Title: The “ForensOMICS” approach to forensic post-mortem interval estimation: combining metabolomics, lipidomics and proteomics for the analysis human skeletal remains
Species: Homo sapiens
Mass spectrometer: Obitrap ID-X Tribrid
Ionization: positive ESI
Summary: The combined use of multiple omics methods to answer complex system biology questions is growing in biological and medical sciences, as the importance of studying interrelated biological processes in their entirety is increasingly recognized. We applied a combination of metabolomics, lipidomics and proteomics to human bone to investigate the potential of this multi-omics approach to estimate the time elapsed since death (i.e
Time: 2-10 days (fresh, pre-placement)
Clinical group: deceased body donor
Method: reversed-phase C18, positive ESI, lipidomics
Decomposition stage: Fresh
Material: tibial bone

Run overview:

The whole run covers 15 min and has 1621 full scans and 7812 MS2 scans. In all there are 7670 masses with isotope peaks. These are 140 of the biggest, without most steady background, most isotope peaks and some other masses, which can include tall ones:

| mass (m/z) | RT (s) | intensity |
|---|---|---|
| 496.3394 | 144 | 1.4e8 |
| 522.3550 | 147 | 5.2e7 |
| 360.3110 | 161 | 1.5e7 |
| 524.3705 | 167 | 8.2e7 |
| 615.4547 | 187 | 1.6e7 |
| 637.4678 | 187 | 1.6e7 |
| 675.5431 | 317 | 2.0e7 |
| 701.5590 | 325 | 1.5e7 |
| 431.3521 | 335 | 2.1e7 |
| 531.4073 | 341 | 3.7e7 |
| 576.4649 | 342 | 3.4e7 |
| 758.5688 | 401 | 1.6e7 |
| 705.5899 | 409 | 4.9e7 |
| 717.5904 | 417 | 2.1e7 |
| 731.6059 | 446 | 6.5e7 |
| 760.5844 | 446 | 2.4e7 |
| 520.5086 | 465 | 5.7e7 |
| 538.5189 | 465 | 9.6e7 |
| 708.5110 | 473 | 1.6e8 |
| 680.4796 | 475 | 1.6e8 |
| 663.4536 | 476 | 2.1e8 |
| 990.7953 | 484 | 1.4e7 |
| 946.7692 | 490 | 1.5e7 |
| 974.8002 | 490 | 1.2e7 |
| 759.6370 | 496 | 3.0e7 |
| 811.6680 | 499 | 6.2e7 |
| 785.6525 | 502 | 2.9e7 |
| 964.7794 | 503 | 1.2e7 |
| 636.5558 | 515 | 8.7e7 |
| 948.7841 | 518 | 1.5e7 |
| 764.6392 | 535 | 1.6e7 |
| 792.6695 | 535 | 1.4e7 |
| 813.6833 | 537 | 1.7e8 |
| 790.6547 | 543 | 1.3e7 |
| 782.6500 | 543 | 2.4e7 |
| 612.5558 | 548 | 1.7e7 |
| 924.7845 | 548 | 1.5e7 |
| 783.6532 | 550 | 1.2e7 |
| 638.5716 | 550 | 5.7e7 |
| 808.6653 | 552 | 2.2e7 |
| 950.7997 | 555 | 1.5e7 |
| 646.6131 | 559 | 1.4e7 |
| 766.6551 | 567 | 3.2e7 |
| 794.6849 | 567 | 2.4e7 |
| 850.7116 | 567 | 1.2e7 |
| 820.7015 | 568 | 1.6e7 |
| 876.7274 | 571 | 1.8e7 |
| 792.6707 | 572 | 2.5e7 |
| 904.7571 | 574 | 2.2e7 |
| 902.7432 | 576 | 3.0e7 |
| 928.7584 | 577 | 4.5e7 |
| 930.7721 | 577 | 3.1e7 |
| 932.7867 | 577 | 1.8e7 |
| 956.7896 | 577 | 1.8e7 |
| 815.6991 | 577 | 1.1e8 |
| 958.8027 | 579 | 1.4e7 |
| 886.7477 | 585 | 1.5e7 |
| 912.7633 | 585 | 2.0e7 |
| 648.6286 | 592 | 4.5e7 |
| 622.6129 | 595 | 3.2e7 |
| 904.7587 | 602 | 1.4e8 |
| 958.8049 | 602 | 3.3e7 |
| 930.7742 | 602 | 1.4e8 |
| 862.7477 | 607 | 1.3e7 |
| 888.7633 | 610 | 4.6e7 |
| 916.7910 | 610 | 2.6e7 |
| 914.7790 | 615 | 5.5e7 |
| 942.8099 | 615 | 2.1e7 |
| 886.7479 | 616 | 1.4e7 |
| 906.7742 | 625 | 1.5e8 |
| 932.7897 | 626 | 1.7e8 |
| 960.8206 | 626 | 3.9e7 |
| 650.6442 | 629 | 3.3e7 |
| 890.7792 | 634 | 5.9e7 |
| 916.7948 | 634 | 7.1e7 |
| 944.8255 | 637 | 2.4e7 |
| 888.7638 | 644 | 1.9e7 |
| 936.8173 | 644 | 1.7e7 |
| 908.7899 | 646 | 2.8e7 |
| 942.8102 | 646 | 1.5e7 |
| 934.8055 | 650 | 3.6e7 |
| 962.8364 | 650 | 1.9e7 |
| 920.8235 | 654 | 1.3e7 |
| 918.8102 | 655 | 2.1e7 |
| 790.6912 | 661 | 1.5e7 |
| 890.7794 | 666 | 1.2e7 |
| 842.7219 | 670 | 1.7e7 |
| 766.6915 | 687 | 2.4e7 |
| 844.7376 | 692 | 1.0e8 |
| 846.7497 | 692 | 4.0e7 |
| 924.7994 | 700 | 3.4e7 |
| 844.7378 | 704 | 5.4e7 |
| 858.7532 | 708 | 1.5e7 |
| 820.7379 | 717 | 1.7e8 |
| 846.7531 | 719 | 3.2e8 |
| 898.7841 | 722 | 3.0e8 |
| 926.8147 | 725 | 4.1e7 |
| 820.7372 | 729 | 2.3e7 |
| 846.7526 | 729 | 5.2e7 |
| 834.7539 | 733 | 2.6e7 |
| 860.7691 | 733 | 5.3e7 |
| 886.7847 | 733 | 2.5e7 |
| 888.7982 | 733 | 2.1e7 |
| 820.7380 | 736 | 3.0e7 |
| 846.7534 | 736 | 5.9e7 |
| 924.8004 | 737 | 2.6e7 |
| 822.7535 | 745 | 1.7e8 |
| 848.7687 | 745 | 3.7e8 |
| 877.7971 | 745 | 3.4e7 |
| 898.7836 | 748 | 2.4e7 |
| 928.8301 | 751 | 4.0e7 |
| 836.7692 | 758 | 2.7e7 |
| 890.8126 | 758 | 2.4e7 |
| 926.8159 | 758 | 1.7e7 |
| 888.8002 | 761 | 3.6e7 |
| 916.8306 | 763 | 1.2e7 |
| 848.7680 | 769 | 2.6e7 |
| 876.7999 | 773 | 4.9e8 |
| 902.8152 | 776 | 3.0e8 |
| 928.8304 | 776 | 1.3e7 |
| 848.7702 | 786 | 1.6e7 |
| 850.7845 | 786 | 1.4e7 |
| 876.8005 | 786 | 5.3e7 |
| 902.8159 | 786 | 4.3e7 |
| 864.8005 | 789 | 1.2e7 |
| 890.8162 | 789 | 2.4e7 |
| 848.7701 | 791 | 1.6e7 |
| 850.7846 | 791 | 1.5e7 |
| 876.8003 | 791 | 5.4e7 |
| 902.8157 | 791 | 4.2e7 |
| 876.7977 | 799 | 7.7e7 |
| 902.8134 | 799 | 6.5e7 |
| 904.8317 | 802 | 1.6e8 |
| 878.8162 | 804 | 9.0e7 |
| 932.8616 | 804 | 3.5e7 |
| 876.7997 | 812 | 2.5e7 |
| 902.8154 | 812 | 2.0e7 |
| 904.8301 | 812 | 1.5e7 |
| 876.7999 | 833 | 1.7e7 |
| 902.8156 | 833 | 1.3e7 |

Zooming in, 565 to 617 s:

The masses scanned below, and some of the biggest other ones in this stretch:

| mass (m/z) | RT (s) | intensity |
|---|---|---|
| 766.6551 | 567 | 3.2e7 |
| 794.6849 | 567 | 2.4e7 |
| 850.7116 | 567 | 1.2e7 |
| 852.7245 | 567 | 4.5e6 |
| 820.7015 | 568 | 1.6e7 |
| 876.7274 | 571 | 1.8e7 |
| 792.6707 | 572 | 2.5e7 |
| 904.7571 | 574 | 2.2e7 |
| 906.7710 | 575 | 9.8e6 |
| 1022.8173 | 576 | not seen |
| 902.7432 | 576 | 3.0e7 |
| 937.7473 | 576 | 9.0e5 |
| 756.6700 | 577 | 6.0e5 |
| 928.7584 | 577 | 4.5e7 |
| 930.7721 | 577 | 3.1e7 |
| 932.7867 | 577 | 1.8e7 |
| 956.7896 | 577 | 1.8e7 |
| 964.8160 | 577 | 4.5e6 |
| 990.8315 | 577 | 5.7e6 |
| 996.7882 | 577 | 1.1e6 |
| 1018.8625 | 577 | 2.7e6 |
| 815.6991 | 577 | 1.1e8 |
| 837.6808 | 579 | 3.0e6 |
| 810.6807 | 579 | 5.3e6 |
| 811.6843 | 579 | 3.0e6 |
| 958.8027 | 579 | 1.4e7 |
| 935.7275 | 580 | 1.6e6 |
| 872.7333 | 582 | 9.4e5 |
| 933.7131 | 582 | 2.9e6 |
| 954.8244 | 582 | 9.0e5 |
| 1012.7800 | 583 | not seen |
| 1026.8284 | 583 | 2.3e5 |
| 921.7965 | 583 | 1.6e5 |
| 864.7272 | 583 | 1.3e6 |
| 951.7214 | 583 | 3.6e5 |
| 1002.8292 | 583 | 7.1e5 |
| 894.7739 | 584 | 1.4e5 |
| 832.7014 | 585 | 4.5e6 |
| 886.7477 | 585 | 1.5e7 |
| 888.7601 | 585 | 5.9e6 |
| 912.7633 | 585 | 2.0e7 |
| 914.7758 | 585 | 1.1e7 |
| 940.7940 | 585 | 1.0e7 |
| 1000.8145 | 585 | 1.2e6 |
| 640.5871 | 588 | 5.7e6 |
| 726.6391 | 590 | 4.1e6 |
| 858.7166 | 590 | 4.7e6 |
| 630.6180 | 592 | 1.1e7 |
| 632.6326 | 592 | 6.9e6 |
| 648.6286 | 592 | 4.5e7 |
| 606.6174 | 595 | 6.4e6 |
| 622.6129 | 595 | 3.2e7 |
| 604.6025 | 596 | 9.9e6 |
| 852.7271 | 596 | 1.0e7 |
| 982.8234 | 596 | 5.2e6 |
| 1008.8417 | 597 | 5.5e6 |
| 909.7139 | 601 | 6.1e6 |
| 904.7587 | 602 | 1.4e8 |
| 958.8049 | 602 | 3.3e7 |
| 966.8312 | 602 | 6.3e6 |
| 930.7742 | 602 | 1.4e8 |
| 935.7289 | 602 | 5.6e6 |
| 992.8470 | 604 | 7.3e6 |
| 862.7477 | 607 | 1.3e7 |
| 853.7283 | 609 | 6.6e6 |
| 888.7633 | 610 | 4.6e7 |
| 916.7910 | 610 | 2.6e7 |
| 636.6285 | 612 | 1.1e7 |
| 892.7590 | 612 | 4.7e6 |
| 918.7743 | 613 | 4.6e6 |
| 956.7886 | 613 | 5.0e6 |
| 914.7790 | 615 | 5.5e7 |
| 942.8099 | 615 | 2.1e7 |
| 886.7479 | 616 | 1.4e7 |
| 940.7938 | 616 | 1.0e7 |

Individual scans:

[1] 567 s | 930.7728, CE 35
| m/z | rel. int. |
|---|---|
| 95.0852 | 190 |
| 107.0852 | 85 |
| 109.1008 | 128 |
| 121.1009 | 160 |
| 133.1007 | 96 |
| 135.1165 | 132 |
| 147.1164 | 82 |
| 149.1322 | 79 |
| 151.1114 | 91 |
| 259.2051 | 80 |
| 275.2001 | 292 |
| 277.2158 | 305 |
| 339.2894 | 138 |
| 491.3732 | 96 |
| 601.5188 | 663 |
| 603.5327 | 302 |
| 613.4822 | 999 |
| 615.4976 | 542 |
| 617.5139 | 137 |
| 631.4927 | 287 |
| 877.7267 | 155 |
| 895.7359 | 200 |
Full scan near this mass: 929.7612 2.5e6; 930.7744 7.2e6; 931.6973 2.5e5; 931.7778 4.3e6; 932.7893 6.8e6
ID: Ion formula probably C57H104NO8+.
Assigned peaks: 895.7359 C57H99O7+ loss of H2O + NH3; 877.7267 C57H97O6+ loss of 2 H2O + NH3; 631.4927 C39H67O6+; 617.5139 C39H69O5+; 615.4976 C39H67O5+; 613.4822 C39H65O5+; 603.5327 C39H71O4+; 601.5188 C39H69O4+; 491.3732 C30H51O5+; 339.2894 C21H39O3+; 277.2158 C18H29O2+; 275.2001 C18H27O2+; 259.2051 C18H27O+; 151.1114 C10H15O+; 149.1322 C11H17+; 147.1164 C11H15+; 135.1165 C10H15+; 133.1007 C10H13+; 121.1009 C9H13+; 109.1008 C8H13+; 107.0852 C8H11+; 95.0852 C7H11+

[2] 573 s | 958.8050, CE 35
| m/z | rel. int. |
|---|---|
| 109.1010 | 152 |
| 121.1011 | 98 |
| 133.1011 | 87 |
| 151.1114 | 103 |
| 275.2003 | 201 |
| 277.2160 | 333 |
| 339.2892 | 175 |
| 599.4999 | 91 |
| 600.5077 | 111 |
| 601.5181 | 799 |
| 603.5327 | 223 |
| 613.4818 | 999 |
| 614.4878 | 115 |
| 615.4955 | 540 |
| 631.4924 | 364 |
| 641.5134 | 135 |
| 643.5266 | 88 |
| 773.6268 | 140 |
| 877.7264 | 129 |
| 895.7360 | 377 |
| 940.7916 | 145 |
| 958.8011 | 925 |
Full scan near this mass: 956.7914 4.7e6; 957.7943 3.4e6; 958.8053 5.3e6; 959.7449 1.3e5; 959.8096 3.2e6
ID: Ion formula probably C59H108NO8+.
Assigned peaks: 958.8011 C59H108NO8+ (precursor); 940.7916 C59H106NO7+ loss of H2O; 895.7360 C57H99O7+; 877.7264 C57H97O6+; 773.6268 C48H85O7+ loss of C11H23NO; 643.5266 C41H71O5+; 641.5134 C41H69O5+; 631.4924 C39H67O6+; 615.4955 C39H67O5+; 613.4818 C39H65O5+; 603.5327 C39H71O4+; 601.5181 C39H69O4+; 600.5077 C39H68O4+•; 599.4999 C39H67O4+; 339.2892 C21H39O3+; 277.2160 C18H29O2+; 275.2003 C18H27O2+; 151.1114 C10H15O+; 133.1011 C10H13+; 121.1011 C9H13+; 109.1010 C8H13+

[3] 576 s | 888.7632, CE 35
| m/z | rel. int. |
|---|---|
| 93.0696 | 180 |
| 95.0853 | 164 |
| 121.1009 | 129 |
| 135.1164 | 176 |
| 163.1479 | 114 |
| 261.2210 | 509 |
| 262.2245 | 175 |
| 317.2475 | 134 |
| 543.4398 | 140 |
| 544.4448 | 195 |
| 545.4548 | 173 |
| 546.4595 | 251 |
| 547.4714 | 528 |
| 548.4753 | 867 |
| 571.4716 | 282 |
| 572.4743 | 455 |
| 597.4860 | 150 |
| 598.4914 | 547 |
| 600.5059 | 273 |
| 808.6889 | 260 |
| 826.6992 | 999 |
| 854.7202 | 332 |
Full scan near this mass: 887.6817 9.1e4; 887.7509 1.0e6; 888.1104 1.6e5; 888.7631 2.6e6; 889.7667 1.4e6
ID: Ion formula probably C55H102NO7+.

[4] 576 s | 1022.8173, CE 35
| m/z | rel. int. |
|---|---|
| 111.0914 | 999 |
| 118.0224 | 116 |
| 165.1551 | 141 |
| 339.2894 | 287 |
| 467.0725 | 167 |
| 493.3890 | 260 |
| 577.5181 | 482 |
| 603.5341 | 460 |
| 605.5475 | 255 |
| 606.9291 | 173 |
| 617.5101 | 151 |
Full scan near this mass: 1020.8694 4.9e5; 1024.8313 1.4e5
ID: Ion formula probably C67H108NO6+.
Assigned peaks: 617.5101 C39H69O5+; 605.5475 C39H73O4+; 603.5341 C39H71O4+; 577.5181 C37H69O4+; 493.3890 C30H53O5+; 339.2894 C21H39O3+

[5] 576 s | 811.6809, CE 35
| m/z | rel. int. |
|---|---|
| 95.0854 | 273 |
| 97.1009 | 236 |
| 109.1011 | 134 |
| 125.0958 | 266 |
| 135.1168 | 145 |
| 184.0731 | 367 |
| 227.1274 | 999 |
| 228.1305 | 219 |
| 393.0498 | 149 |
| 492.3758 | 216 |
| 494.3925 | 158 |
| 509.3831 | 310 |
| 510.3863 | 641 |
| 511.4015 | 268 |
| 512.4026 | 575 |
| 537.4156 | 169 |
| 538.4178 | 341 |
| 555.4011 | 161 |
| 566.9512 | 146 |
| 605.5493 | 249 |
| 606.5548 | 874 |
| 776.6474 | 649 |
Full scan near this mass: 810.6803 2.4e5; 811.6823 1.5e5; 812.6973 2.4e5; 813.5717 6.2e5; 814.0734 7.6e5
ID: Low-mass fragments fit 135.1168 C10H15+, 125.0958 C8H13O+, 109.1011 C8H13+, 97.1009 C7H13+, 95.0854 C7H11+. Formula: undetermined. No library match.

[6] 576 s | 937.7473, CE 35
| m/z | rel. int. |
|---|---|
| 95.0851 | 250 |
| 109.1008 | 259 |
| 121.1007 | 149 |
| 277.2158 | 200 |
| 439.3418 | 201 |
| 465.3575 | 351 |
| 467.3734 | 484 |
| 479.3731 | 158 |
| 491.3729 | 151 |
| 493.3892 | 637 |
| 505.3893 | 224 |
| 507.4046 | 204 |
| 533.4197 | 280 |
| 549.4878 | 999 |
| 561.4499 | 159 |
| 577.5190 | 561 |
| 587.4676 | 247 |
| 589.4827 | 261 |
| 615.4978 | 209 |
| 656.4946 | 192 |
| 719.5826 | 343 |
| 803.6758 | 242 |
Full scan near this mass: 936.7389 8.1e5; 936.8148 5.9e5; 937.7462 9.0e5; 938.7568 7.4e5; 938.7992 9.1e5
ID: Ion formula probably C57H102NaO8+.
Assigned peaks: 803.6758 C50H91O7+ loss of C7H11NaO; 719.5826 C44H79O7+; 656.4946 C39H69NaO6+•; 615.4978 C39H67O5+; 589.4827 C37H65O5+; 587.4676 C37H63O5+; 577.5190 C37H69O4+; 561.4499 C35H61O5+; 549.4878 C35H65O4+; 533.4197 C33H57O5+; 507.4046 C31H55O5+; 505.3893 C31H53O5+; 493.3892 C30H53O5+; 491.3729 C30H51O5+; 479.3731 C29H51O5+; 467.3734 C28H51O5+; 465.3575 C28H49O5+; 439.3418 C26H47O5+; 277.2158 C18H29O2+; 121.1007 C9H13+; 109.1008 C8H13+; 95.0851 C7H11+

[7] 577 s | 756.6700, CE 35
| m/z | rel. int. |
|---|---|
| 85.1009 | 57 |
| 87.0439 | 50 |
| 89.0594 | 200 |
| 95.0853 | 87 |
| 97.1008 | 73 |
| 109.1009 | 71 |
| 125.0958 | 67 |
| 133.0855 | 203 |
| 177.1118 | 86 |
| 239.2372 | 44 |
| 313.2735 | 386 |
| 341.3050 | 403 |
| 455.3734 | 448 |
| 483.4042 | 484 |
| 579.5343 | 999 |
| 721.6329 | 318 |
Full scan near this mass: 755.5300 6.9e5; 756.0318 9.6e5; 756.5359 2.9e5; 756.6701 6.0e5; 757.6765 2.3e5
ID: Ion formula probably C45H90NO7+. The spectrum may be mixed.
Assigned peaks: 721.6329 C45H85O6+ loss of H2O + NH3; 579.5343 C37H71O4+ loss of C8H19NO3; 483.4042 C29H55O5+; 455.3734 C27H51O5+; 341.3050 C21H41O3+; 313.2735 C19H37O3+; 239.2372 C16H31O+; 125.0958 C8H13O+; 109.1009 C8H13+; 97.1008 C7H13+; 95.0853 C7H11+; 87.0439 C4H7O2+; 85.1009 C6H13+

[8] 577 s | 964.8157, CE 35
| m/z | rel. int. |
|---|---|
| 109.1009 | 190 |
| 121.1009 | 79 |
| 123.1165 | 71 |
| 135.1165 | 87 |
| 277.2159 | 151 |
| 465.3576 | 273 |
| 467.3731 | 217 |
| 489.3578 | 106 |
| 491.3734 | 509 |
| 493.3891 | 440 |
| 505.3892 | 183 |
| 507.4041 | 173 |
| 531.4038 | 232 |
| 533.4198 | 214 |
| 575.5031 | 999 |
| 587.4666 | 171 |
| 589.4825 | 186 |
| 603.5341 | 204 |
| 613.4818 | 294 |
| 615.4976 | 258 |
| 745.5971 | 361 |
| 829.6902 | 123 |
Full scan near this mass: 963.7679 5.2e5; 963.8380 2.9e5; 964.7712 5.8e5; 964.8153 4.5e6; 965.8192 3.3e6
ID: Low-mass fragments fit 135.1165 C10H15+, 123.1165 C9H15+, 121.1009 C9H13+, 109.1009 C8H13+. Formula: undetermined. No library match.

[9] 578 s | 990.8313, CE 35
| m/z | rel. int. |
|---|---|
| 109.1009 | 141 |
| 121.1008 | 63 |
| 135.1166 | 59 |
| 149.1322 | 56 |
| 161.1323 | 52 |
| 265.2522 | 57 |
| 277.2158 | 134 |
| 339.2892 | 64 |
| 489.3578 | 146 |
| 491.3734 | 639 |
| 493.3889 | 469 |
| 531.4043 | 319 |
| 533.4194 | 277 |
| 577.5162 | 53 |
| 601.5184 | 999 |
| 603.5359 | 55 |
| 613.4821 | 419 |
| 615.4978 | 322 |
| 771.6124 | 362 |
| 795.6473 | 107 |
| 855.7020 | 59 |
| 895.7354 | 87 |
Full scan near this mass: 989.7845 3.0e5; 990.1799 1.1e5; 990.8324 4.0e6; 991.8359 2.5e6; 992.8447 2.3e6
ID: Ion formula probably C60H112NO9+. This scan alone may not settle the call.
Assigned peaks: 895.7354 C57H99O7+; 615.4978 C39H67O5+; 601.5184 C39H69O4+; 577.5162 C37H69O4+; 493.3889 C30H53O5+; 491.3734 C30H51O5+; 489.3578 C30H49O5+; 339.2892 C21H39O3+; 277.2158 C18H29O2+; 265.2522 C18H33O+; 161.1323 C12H17+; 149.1322 C11H17+; 135.1166 C10H15+; 121.1008 C9H13+; 109.1009 C8H13+

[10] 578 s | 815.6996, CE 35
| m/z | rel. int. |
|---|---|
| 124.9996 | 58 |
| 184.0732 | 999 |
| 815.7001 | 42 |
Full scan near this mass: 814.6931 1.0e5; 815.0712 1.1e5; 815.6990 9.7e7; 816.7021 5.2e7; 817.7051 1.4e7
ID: C47H96N2O6P+; most likely C47H95N2O6P as [M+H]+. No structure assigned. Class: Sphingolipids.
Assigned peaks: 815.7001 C47H96N2O6P+ (precursor); 184.0732 C5H15NO4P+; 124.9996 C2H6O4P+

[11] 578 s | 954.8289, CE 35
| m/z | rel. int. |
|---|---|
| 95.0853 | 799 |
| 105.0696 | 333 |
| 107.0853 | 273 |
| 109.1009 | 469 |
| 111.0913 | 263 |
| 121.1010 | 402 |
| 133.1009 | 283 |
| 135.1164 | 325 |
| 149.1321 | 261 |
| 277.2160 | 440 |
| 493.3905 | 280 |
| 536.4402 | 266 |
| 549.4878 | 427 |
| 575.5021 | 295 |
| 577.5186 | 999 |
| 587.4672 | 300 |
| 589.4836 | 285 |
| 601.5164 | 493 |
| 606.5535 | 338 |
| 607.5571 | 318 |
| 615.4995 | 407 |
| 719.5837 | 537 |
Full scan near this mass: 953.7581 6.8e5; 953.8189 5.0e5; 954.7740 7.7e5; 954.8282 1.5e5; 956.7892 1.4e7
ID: Low-mass fragments fit 149.1321 C11H17+, 135.1164 C10H15+, 133.1009 C10H13+, 121.1010 C9H13+, 111.0913 C6H11N2+, 109.1009 C8H13+, 107.0853 C8H11+, 105.0696 C8H9+, 95.0853 C7H11+. Formula: undetermined. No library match. The spectrum may be mixed.

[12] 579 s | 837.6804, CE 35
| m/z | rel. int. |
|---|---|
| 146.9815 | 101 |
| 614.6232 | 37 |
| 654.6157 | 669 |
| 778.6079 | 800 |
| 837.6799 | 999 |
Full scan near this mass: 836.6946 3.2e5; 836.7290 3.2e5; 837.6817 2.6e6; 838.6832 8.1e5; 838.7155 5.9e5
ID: Comes out with scan 10, and together they fit one molecule, C47H95N2O6P, as [M+H]+ there and [M+Na]+ here. Likely the lipid SM 42:1;O2 (C47H95N2O6P, [M+Na]+).
Assigned peaks: 837.6799 C47H95N2NaO6P+ (precursor); 778.6079 C44H86NNaO6P+ loss of C3H9N; 614.6232 C42H80NO+; 146.9815 C2H5NaO4P+

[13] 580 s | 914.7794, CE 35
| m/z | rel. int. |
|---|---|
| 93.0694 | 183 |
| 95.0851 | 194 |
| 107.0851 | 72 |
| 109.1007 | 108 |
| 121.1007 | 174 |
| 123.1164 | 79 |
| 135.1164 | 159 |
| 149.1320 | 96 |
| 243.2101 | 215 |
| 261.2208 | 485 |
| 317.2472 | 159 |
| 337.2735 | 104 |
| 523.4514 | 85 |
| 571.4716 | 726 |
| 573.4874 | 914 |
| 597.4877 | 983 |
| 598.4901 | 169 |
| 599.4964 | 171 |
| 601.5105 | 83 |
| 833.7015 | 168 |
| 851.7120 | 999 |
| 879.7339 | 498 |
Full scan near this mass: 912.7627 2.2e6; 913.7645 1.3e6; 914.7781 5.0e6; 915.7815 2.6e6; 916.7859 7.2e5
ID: C57H104NO7+; most likely C57H100O7 as [M+NH4]+. No structure assigned. Class: Glycerolipids.
Assigned peaks: 851.7120 C55H95O6+; 833.7015 C55H93O5+; 597.4877 C39H65O4+; 573.4874 C37H65O4+; 571.4716 C37H63O4+; 523.4514 C36H59O2+; 337.2735 C21H37O3+; 317.2472 C21H33O2+; 261.2208 C18H29O+; 243.2101 C18H27+; 149.1320 C11H17+; 135.1164 C10H15+; 123.1164 C9H15+; 121.1007 C9H13+; 109.1007 C8H13+; 107.0851 C8H11+; 95.0851 C7H11+; 93.0694 C7H9+

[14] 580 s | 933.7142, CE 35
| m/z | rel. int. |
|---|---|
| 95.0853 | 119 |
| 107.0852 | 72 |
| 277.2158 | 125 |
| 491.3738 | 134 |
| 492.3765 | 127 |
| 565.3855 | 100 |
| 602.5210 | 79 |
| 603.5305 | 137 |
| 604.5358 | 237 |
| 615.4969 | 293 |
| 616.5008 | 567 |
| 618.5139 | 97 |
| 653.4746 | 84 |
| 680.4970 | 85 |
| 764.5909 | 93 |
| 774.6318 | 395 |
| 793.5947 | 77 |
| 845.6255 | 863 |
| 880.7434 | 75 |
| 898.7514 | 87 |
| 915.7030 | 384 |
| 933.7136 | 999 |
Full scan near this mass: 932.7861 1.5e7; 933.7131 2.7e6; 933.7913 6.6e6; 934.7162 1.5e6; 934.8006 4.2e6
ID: Ion formula probably C57H98NaO8+. The spectrum may be mixed.
Assigned peaks: 933.7136 C57H98NaO8+ (precursor); 915.7030 C57H96NaO7+ loss of H2O; 845.6255 C52H86NaO7+ loss of C5H12O; 615.4969 C39H67O5+; 603.5305 C37H72NaO4+; 277.2158 C18H29O2+; 107.0852 C8H11+; 95.0853 C7H11+

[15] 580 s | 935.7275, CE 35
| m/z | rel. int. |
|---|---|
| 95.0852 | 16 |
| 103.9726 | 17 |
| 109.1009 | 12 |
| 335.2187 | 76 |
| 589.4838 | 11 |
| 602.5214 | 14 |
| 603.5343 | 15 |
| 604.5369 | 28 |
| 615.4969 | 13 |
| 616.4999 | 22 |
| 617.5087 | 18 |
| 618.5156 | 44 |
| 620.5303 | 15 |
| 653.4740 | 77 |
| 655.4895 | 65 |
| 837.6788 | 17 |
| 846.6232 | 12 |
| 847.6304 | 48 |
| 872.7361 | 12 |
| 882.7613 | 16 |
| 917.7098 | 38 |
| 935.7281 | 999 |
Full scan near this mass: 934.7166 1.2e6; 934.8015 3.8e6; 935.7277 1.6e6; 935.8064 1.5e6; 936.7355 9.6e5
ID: Ion formula probably C57H100NaO8+.
Assigned peaks: 935.7281 C57H100NaO8+ (precursor); 617.5087 C37H70NaO5+; 615.4969 C39H67O5+; 603.5343 C39H71O4+; 335.2187 C18H32NaO4+; 109.1009 C8H13+; 95.0852 C7H11+

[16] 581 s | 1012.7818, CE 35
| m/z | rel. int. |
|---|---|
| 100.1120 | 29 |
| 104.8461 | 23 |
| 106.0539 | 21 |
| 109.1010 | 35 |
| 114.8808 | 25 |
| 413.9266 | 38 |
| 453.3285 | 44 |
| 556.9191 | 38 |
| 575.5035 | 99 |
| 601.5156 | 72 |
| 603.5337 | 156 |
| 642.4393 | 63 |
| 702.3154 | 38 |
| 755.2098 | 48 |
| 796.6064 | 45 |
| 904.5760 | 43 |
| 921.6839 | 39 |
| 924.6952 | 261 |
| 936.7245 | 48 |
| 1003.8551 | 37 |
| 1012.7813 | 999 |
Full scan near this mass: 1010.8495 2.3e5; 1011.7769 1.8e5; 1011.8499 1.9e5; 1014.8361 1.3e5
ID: Low-mass fragments fit 109.1010 C8H13+, 100.1120 C6H14N+. Formula: undetermined. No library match.

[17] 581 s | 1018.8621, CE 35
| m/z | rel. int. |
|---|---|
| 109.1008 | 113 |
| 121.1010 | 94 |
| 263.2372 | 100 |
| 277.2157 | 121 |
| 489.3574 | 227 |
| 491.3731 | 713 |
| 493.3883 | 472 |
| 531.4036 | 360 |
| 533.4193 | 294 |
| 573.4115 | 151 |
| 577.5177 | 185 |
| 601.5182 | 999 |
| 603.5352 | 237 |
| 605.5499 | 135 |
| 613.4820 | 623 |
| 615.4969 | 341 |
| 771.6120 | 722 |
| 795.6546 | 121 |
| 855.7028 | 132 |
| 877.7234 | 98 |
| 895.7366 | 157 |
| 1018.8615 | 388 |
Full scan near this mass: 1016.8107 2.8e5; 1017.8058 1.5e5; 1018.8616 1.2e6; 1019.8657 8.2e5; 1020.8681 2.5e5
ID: Low-mass fragments fit 121.1010 C9H13+, 109.1008 C8H13+. Formula: undetermined. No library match.

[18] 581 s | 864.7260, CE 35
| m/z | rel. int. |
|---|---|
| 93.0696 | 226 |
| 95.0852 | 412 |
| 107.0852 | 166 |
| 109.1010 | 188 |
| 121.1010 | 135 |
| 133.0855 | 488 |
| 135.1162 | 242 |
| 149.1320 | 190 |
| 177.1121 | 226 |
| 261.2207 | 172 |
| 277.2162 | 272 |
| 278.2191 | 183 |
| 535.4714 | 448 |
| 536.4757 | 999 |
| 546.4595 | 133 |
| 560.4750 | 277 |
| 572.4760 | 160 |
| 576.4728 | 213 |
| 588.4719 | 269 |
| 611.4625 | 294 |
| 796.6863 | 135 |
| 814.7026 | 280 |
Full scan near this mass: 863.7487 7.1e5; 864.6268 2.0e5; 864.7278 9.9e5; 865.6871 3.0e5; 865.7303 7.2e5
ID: Low-mass fragments fit 149.1320 C11H17+, 135.1162 C10H15+, 133.0855 C6H13O3+, 121.1010 C9H13+, 109.1010 C8H13+, 107.0852 C8H11+, 95.0852 C7H11+, 93.0696 C7H9+. Commonly read as 133.0855 (polyethylene glycol unit), though other structures fit. Formula: undetermined. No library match.

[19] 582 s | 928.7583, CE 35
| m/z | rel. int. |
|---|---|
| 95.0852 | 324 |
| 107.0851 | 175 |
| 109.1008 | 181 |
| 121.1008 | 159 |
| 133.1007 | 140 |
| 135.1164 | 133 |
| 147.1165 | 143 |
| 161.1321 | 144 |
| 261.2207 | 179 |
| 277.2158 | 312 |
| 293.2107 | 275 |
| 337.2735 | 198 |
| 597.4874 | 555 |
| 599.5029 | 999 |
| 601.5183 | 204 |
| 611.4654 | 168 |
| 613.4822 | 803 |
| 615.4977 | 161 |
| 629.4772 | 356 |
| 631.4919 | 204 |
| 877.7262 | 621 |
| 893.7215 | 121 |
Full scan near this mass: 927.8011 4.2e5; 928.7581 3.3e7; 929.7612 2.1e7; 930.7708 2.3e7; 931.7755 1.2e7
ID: C57H102NO8+; most likely C57H98O8 as [M+NH4]+. No structure assigned. Class: Glycerolipids.
Assigned peaks: 893.7215 C57H97O7+ loss of H2O + NH3; 631.4919 C39H67O6+; 629.4772 C39H65O6+; 615.4977 C39H67O5+; 613.4822 C39H65O5+; 611.4654 C39H63O5+; 601.5183 C39H69O4+; 599.5029 C39H67O4+; 597.4874 C39H65O4+; 337.2735 C21H37O3+; 293.2107 C18H29O3+; 277.2158 C18H29O2+; 261.2207 C18H29O+; 161.1321 C12H17+; 147.1165 C11H15+; 135.1164 C10H15+; 133.1007 C10H13+; 121.1008 C9H13+; 109.1008 C8H13+; 107.0851 C8H11+; 95.0852 C7H11+

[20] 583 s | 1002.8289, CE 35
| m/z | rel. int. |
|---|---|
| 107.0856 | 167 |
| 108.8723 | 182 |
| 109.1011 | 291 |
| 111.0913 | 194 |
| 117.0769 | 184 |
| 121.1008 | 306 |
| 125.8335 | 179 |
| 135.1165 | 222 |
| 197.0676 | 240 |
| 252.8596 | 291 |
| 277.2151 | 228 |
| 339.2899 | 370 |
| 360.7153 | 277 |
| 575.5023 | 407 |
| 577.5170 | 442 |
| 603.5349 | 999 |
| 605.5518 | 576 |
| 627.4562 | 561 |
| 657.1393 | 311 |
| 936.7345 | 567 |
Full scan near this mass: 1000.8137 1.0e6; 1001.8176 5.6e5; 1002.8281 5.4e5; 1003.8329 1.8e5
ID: Low-mass fragments fit 135.1165 C10H15+, 121.1008 C9H13+, 111.0913 C6H11N2+, 109.1011 C8H13+, 107.0856 C8H11+. Formula: undetermined. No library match.

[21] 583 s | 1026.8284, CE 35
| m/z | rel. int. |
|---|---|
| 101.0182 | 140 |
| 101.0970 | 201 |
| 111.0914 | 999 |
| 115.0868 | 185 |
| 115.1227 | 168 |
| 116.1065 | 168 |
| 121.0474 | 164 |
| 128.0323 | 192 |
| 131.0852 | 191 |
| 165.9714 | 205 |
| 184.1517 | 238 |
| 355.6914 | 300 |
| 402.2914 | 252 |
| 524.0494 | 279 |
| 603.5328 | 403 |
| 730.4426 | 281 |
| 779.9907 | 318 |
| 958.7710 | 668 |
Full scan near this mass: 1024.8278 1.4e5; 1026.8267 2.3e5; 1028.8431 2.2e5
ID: Low-mass fragments fit 131.0852 C10H11+, 116.1065 C6H14NO+, 115.1227 C6H15N2+, 115.0868 C5H11N2O+, 111.0914 C6H11N2+. Formula: undetermined. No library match.

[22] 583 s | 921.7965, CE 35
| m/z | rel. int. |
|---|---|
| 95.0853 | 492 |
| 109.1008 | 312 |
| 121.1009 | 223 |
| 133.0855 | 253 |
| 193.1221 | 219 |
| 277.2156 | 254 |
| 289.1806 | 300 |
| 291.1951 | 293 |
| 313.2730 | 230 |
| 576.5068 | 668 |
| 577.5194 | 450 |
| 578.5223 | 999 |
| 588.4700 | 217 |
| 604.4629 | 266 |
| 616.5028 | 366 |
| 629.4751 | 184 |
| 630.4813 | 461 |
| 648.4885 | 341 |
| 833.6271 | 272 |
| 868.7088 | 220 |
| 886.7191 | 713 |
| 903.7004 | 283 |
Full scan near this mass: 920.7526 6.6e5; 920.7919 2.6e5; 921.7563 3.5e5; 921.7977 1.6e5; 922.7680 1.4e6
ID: Low-mass fragments fit 133.0855 C6H13O3+, 121.1009 C9H13+, 109.1008 C8H13+, 95.0853 C7H11+. Commonly read as 133.0855 (polyethylene glycol unit), though other structures fit. Formula: undetermined. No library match. The spectrum may be mixed.

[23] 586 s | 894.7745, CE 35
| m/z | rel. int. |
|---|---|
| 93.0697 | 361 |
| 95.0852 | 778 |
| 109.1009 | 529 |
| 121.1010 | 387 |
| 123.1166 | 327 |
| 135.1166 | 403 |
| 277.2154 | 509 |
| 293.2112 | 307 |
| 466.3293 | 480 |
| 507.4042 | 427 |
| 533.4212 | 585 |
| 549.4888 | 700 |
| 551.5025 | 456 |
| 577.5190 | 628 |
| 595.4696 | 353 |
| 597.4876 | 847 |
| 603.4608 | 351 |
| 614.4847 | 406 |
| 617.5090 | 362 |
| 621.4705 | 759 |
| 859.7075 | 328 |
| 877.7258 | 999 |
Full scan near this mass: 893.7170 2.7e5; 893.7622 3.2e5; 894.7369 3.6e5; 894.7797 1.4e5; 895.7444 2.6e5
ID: Ion formula probably C54H104NO8+. This scan alone may not settle the call. The spectrum may be mixed.
Assigned peaks: 577.5190 C37H69O4+; 551.5025 C35H67O4+; 507.4042 C31H55O5+; 466.3293 C30H44NO3+; 293.2112 C18H29O3+; 277.2154 C18H29O2+; 135.1166 C10H15+; 123.1166 C9H15+; 121.1010 C9H13+; 109.1009 C8H13+; 95.0852 C7H11+; 93.0697 C7H9+

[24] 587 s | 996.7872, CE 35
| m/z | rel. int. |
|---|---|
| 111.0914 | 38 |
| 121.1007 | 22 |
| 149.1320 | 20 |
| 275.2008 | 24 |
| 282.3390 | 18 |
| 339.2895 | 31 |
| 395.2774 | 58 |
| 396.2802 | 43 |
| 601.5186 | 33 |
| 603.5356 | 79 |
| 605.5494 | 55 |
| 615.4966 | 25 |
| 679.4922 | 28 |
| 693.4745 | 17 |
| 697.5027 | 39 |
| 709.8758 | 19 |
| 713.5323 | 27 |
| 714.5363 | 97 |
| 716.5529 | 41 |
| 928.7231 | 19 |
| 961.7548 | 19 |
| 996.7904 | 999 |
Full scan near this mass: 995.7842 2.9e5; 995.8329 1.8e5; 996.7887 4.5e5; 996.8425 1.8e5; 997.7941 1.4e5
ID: Precursor loses C5H8 to 928.7231. Low-mass fragments fit 149.1320 C11H17+, 121.1007 C9H13+, 111.0914 C6H11N2+. Formula: undetermined. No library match.

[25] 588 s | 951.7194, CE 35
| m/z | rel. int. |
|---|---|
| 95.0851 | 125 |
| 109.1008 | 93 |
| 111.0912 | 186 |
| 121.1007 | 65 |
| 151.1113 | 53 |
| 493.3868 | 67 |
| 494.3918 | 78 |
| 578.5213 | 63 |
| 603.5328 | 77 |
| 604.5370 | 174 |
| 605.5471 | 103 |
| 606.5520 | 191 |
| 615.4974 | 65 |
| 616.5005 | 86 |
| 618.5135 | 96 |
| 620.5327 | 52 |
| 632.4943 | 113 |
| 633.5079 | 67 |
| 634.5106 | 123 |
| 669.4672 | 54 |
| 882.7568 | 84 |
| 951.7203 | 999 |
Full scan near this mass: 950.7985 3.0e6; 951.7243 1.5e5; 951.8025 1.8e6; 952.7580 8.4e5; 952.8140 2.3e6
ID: Low-mass fragments fit 151.1113 C10H15O+, 121.1007 C9H13+, 111.0912 C6H11N2+, 109.1008 C8H13+, 95.0851 C7H11+. Formula: undetermined. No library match. The spectrum may be mixed.

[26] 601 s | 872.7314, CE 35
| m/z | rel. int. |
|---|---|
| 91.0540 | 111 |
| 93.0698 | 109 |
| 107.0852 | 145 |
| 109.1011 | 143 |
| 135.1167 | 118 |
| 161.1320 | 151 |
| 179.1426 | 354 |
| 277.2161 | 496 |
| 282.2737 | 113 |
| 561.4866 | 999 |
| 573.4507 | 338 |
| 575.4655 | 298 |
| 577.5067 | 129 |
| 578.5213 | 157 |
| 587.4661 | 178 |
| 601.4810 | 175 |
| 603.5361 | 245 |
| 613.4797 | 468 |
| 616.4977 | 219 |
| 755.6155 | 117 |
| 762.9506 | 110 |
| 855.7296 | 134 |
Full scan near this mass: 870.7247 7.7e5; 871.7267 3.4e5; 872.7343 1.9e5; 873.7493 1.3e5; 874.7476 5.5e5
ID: C54H98NO7+; most likely C54H94O7 as [M+NH4]+. No structure assigned. Class: Glycerolipids.
Assigned peaks: 855.7296 C54H97NO6+•; 755.6155 C48H83O6+ loss of C6H15NO; 613.4797 C39H65O5+; 601.4810 C38H65O5+; 587.4661 C37H63O5+; 577.5067 C36H67NO4+•; 575.4655 C36H63O5+; 573.4507 C36H61O5+; 561.4866 C36H65O4+; 277.2161 C18H29O2+; 179.1426 C12H19O+; 161.1320 C12H17+; 135.1167 C10H15+; 109.1011 C8H13+; 107.0852 C8H11+; 93.0698 C7H9+; 91.0540 C7H7+

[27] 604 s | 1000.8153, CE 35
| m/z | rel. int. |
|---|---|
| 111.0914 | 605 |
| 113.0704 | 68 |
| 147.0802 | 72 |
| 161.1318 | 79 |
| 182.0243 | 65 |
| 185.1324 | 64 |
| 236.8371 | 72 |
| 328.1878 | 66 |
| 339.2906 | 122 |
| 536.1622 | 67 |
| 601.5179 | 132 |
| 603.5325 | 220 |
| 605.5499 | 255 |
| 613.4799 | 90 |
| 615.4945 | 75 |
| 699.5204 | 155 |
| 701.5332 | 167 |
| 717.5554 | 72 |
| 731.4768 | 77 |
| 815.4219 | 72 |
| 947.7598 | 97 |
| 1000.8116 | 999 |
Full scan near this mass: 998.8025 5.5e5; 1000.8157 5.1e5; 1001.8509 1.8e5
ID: Low-mass fragments fit 161.1318 C12H17+, 113.0704 C5H9N2O+, 111.0914 C6H11N2+. Formula: undetermined. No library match.

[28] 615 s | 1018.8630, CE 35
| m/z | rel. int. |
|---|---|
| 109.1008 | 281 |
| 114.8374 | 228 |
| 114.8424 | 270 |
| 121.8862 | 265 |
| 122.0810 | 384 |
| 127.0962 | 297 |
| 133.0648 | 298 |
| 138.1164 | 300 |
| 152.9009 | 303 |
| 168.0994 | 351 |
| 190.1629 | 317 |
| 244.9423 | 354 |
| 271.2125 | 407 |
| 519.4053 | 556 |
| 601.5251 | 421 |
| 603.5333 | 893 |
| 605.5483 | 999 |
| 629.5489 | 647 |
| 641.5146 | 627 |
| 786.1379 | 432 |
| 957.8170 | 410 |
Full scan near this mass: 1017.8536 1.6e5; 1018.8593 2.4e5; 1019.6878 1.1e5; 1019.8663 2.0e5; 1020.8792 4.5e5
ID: Low-mass fragments fit 122.0810 C4H12NO3+, 109.1008 C8H13+. Formula: undetermined. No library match.

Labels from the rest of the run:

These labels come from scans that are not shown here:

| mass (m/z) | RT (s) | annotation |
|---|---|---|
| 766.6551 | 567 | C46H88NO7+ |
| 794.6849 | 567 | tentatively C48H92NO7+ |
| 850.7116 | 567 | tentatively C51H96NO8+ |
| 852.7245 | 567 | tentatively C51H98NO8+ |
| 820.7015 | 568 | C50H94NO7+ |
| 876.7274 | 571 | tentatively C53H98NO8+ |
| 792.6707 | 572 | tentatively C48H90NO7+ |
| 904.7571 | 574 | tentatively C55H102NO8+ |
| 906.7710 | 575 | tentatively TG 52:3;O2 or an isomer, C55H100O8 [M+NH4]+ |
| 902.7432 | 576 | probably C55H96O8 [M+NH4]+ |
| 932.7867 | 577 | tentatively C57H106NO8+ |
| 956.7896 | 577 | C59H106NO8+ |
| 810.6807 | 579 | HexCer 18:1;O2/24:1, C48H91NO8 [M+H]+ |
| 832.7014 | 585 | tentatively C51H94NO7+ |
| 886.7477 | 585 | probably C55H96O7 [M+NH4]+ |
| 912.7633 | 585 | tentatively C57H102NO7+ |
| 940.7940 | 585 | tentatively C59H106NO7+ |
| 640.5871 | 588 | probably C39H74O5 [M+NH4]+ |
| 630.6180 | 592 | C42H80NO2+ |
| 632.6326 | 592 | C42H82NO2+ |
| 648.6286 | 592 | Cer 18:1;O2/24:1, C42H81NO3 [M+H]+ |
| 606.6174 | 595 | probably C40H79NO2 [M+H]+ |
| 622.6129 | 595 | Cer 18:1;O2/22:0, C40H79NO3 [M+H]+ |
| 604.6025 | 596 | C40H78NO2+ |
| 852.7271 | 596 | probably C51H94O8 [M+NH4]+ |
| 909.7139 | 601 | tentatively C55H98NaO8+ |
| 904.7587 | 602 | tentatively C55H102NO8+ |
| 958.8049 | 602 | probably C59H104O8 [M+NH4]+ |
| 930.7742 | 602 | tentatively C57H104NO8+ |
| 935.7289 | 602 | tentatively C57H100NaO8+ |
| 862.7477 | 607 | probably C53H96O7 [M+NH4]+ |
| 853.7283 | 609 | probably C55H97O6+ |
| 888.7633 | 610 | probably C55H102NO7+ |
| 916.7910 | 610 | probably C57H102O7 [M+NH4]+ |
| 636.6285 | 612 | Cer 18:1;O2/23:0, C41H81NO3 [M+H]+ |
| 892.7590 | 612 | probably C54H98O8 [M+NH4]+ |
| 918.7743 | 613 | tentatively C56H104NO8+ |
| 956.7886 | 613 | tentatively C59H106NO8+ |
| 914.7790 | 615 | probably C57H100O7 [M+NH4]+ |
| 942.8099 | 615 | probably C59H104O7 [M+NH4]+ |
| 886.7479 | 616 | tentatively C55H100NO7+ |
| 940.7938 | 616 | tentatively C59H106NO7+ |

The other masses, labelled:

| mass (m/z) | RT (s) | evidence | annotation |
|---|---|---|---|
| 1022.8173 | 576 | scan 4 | tentatively C67H108NO6+ (not in the survey scan, so doubtful) |
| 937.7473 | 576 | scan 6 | tentatively C57H102NaO8+ |
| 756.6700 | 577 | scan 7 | tentatively C45H90NO7+ (the spectrum may be mixed) |
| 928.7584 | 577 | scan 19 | probably C57H98O8 [M+NH4]+ |
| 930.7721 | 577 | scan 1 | tentatively C57H104NO8+ |
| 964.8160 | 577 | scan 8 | no label |
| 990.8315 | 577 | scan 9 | tentatively C60H112NO9+ |
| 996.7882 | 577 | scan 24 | no label |
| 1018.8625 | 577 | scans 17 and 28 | no label |
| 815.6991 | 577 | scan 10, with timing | probably [M+H]+ of the molecule that gives 837.6808 (likely SM 42:1;O2) |
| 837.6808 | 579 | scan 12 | likely SM 42:1;O2, C47H95N2O6P [M+Na]+ |
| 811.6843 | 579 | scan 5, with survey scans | probably an isotope peak of 810.6807 |
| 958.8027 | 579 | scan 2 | tentatively C59H108NO8+ |
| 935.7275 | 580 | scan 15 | tentatively C57H100NaO8+ |
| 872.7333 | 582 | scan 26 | probably C54H94O7 [M+NH4]+ |
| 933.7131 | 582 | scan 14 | tentatively C57H98NaO8+ (the spectrum may be mixed) |
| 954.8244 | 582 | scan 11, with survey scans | probably an isotope peak of 952.8144 |
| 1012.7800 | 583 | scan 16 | no label |
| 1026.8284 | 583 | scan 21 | no label |
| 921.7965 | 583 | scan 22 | no label |
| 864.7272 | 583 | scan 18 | no label |
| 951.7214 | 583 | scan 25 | no label |
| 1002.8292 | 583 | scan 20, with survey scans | probably an isotope peak of 1001.8182 |
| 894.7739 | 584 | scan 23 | tentatively C54H104NO8+ (the spectrum may be mixed) |
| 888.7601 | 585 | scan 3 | tentatively C55H102NO7+ |
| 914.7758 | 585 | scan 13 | probably C57H100O7 [M+NH4]+ |
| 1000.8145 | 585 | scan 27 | no label |
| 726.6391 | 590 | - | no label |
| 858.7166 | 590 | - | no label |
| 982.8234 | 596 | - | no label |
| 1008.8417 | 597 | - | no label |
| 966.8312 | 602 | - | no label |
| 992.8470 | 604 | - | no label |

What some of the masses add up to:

- At 579 s, 2 masses probably come from one molecule, likely SM 42:1;O2 (C47H95N2O6P): 837.6808 [M+Na]+ and 815.6991 [M+H]+.